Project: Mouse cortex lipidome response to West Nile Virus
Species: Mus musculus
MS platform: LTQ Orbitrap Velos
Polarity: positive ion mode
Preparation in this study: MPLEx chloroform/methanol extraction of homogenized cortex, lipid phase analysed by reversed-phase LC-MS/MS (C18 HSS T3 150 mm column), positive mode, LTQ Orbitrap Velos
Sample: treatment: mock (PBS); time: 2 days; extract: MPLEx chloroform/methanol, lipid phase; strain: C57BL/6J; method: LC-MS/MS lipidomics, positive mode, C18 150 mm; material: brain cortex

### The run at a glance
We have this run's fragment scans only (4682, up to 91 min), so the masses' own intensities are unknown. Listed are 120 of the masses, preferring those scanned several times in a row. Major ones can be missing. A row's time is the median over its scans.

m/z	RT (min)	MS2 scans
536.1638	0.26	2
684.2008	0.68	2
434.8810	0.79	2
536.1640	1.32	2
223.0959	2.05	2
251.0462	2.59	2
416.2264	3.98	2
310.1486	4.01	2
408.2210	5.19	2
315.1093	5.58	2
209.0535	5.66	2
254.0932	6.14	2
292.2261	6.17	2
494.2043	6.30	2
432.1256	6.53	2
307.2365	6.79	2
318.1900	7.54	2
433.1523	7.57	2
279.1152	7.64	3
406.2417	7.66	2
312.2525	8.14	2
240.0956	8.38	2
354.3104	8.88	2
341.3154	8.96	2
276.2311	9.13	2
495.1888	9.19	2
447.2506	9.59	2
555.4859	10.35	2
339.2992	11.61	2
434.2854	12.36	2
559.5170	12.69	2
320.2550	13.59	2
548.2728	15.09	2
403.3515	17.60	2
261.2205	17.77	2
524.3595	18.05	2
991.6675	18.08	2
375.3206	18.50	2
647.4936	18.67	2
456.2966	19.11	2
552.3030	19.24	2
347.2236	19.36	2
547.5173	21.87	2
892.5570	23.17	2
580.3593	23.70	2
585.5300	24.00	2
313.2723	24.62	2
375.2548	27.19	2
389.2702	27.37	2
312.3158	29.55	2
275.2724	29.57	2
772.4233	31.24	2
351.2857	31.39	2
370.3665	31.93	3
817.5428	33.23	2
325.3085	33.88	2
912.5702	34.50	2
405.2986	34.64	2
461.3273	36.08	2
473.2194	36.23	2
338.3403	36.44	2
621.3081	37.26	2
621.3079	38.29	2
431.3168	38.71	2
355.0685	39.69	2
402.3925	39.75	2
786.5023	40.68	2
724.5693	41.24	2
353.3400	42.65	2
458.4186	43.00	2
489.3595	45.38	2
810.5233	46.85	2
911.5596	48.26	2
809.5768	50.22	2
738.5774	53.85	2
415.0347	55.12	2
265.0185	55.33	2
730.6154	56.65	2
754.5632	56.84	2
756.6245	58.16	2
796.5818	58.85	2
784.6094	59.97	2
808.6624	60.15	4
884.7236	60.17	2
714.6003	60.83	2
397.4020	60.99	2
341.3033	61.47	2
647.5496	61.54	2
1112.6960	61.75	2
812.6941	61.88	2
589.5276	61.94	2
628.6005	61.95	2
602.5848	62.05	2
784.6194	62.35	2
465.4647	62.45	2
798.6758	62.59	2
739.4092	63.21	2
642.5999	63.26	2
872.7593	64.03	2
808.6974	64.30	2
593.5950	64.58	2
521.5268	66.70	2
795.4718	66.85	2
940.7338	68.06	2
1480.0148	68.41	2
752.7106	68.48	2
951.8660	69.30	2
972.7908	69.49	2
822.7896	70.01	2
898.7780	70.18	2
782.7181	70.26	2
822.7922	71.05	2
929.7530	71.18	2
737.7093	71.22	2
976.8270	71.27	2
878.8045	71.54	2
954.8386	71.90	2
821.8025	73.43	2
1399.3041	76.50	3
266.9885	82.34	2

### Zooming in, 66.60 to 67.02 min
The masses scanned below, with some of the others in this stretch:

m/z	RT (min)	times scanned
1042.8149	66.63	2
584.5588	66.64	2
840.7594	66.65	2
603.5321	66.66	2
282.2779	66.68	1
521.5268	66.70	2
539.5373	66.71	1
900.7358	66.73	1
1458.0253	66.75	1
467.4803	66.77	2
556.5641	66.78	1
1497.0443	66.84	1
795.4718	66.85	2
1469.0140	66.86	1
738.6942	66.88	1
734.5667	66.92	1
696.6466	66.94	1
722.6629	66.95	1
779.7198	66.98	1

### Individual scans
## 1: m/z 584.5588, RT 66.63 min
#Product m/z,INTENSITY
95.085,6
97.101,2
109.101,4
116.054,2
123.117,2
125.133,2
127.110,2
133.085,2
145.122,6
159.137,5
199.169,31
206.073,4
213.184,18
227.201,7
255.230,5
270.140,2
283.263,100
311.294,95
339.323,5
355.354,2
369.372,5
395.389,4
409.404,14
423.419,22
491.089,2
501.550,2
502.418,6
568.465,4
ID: C36H74NO4+; most likely C36H70O4 as [M+NH4]+. No structure assigned.
Peaks: m/z 423.419 C28H55O2+; m/z 409.404 C27H53O2+; m/z 369.372 C24H49O2+; m/z 311.294 C20H39O2+; m/z 283.263 C18H35O2+; m/z 227.201 C14H27O2+; m/z 213.184 C13H25O2+; m/z 199.169 C12H23O2+; m/z 159.137 C9H19O2+; m/z 145.122 C8H17O2+; m/z 109.101 C8H13+; m/z 95.085 C7H11+

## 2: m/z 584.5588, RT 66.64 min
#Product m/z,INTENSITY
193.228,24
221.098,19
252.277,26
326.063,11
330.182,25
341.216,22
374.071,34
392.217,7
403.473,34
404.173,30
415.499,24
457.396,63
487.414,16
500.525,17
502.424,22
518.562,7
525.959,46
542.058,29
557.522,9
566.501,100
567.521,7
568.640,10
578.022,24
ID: Tentative composition C36H74NO4+.

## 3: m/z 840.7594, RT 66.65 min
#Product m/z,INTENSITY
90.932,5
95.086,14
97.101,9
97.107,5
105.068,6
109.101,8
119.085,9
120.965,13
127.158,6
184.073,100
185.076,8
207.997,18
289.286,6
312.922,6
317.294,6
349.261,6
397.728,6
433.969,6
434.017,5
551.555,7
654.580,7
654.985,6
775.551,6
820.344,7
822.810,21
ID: Small ions: 119.085 C9H11+, 109.101 C8H13+, 97.101 C7H13+, 95.086 C7H11+. No confident formula. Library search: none.

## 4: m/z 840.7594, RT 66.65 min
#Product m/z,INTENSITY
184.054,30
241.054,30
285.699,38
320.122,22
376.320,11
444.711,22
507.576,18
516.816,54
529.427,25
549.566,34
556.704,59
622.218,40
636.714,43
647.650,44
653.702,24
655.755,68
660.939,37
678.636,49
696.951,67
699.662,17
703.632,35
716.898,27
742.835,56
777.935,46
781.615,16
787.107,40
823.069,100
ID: Tentative composition C51H102NO7+. This scan alone may not settle the call.

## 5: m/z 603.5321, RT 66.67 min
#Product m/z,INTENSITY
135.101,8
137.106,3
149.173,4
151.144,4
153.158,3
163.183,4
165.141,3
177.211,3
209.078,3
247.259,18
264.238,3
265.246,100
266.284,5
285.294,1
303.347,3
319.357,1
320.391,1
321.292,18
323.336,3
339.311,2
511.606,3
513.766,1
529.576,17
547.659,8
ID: The ion is C39H71O4+. This scan alone may not settle the call.

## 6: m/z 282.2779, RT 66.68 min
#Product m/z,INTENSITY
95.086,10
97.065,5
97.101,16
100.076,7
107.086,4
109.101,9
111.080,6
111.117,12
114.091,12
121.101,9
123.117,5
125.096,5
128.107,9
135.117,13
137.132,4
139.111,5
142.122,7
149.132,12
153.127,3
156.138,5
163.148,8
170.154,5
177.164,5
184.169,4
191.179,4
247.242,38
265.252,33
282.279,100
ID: Tentatively the lipid FA 18:1 amide (C18H35NO, [M+H]+).
Peaks: m/z 282.279 C18H36NO+ precursor; m/z 265.252 C18H33O+; m/z 247.242 C18H31+; m/z 184.169 C11H22NO+; m/z 170.154 C10H20NO+; m/z 156.138 C9H18NO+; m/z 153.127 C10H17O+; m/z 149.132 C11H17+; m/z 142.122 C8H16NO+; m/z 139.111 C9H15O+; m/z 137.132 C10H17+; m/z 135.117 C10H15+; m/z 128.107 C7H14NO+; m/z 125.096 C8H13O+; m/z 123.117 C9H15+; m/z 121.101 C9H13+; m/z 114.091 C6H12NO+; m/z 111.117 C8H15+; m/z 111.080 C7H11O+; m/z 109.101 C8H13+; m/z 107.086 C8H11+; m/z 100.076 C5H10NO+; m/z 97.101 C7H13+; m/z 97.065 C6H9O+; m/z 95.086 C7H11+

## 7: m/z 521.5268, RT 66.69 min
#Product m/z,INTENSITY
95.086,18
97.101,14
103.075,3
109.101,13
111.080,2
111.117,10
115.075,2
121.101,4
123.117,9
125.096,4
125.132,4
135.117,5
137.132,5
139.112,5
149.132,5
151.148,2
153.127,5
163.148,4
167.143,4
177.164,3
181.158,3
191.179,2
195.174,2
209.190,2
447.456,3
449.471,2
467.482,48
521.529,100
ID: Likely inorganic or metal-containing ion. This scan alone may not settle the call.

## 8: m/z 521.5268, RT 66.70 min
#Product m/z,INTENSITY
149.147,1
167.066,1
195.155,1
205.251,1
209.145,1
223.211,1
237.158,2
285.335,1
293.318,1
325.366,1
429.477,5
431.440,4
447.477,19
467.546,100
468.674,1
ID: Likely inorganic or metal-containing ion. This scan alone may not settle the call.

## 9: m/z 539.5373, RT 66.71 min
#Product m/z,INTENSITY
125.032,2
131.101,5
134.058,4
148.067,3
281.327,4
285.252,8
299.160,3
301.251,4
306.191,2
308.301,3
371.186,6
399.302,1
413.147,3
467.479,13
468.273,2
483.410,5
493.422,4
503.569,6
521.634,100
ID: Tentative composition C35H71O3+. Another ion of the same compound would help confirm this.

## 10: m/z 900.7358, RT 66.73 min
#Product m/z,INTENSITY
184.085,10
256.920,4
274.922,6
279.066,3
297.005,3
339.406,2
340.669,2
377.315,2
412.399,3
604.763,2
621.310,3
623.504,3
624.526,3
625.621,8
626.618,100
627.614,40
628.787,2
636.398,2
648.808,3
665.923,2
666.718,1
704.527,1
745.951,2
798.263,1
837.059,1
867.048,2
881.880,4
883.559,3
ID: Tentatively the lipid PC 44:1 (C52H102NO8P, [M+H]+). This scan alone may not settle the call.

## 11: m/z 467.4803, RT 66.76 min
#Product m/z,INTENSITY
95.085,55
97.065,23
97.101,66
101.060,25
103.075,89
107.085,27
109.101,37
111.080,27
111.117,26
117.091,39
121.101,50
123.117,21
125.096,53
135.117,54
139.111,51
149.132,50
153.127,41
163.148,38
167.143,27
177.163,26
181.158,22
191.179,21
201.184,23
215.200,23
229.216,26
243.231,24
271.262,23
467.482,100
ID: C31H63O2+; most likely C31H62O2 as [M+H]+. No structure assigned. Class: Fatty Acyls.
Peaks: m/z 467.482 C31H63O2+ precursor; m/z 271.262 C17H35O2+; m/z 243.231 C15H31O2+; m/z 229.216 C14H29O2+; m/z 215.200 C13H27O2+; m/z 201.184 C12H25O2+; m/z 191.179 C14H23+; m/z 181.158 C12H21O+; m/z 177.163 C13H21+; m/z 167.143 C11H19O+; m/z 163.148 C12H19+; m/z 153.127 C10H17O+; m/z 149.132 C11H17+; m/z 139.111 C9H15O+; m/z 135.117 C10H15+; m/z 125.096 C8H13O+; m/z 123.117 C9H15+; m/z 121.101 C9H13+; m/z 117.091 C6H13O2+; m/z 111.117 C8H15+; m/z 111.080 C7H11O+; m/z 109.101 C8H13+; m/z 107.085 C8H11+; m/z 103.075 C5H11O2+; m/z 101.060 C5H9O2+; m/z 97.101 C7H13+; m/z 97.065 C6H9O+; m/z 95.085 C7H11+
Possible structures for C31H62O2 [M+H]+ (probability): Methyl triacontanoate, CCCCCCCCCCCCCCCCCCCCCCCCCCCCCC(=O)OC (0.12); none of these (0.88)

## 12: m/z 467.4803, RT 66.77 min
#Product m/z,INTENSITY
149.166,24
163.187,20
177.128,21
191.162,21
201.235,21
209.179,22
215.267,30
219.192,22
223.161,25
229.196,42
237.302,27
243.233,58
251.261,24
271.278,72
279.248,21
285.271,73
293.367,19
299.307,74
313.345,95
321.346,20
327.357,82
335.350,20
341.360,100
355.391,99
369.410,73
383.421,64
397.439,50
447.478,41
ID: Tentative composition C31H63O2+. This scan alone may not settle the call. Much of the strong signal is not assigned to this ion.

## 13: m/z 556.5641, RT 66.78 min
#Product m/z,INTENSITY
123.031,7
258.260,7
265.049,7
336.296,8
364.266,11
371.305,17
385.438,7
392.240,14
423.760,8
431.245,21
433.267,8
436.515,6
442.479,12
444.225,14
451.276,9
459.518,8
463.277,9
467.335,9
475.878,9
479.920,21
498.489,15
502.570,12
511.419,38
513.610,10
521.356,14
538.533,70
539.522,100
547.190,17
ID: Tentative composition C35H74NO3+.

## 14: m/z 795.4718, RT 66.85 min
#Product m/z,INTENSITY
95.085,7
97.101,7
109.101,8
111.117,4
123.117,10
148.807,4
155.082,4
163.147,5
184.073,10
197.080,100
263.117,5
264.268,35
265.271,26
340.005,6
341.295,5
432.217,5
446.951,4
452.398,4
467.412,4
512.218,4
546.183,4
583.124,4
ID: Small ions: 123.117 C9H15+, 109.101 C8H13+, 97.101 C7H13+, 95.085 C7H11+. No confident formula. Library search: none.

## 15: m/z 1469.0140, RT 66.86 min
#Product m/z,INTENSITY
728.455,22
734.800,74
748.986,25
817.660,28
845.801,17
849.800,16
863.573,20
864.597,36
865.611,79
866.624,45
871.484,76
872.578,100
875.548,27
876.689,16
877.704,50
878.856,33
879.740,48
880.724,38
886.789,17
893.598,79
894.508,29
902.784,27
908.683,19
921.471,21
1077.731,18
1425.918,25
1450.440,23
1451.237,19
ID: Tentative composition C79H149NNaO17P2+. Another ion of the same compound would help confirm this. Much of the strong signal is not assigned to this ion.

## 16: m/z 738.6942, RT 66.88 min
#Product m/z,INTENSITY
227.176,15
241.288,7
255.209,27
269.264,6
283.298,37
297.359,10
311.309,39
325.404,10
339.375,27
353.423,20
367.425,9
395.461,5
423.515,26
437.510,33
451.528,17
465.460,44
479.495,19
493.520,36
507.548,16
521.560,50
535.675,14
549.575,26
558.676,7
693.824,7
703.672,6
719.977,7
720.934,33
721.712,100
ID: Tentative composition C46H92NO5+. Much of the strong signal is not assigned to this ion.

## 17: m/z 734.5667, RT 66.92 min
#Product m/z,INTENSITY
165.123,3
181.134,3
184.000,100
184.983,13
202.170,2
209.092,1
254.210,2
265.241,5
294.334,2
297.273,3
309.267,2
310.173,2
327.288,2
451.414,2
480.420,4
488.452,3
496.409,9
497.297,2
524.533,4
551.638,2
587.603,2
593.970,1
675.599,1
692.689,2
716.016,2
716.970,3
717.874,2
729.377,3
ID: Tentative composition C40H81NO8P+.
Peaks: m/z 184.000 C3H7NO6P+

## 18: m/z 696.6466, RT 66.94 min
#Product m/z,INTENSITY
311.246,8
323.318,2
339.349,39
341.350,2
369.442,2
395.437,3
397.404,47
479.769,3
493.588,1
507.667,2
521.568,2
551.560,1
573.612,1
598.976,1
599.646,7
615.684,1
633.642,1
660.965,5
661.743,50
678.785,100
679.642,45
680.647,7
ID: Tentative composition C43H86NO5+.

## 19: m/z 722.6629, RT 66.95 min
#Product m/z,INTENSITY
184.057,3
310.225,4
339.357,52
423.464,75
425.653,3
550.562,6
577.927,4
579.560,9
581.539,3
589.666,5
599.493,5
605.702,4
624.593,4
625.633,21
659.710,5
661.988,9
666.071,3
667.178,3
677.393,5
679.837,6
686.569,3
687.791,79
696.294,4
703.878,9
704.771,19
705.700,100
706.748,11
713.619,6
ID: The ion is C45H88NO5+. This scan alone may not settle the call. Much of the strong signal is not assigned to this ion.

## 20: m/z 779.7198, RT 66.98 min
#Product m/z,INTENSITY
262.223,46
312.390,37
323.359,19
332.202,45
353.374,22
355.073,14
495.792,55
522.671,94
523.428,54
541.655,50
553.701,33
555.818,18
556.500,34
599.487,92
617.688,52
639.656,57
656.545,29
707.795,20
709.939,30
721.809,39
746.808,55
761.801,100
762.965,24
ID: Tentative composition C48H95N2O5+. Another ion of the same compound would help confirm this.

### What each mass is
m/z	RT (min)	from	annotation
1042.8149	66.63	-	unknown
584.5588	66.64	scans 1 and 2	probably C36H70O4 [M+NH4]+
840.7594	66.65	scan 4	tentatively C51H102NO7+
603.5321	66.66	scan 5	probably C39H71O4+
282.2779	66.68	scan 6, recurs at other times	tentatively FA 18:1 amide, C18H35NO [M+H]+, usually a lab contaminant (perhaps background, or a peak's tail)
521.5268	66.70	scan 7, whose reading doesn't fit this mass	unknown
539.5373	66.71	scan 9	tentatively C35H71O3+
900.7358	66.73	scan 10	tentatively PC 44:1, C52H102NO8P [M+H]+
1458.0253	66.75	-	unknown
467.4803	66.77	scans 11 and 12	probably C31H62O2 [M+H]+
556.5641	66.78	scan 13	tentatively C35H74NO3+
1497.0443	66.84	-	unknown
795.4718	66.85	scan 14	unknown
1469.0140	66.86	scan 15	tentatively C79H149NNaO17P2+ (the spectrum may be mixed)
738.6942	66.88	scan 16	tentatively C46H92NO5+ (the spectrum may be mixed)
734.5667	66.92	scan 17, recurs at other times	tentatively C40H81NO8P+ (perhaps background, or a peak's tail)
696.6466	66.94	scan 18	tentatively C43H86NO5+
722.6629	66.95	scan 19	probably C45H88NO5+ (the spectrum may be mixed)
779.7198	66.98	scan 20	tentatively C48H95N2O5+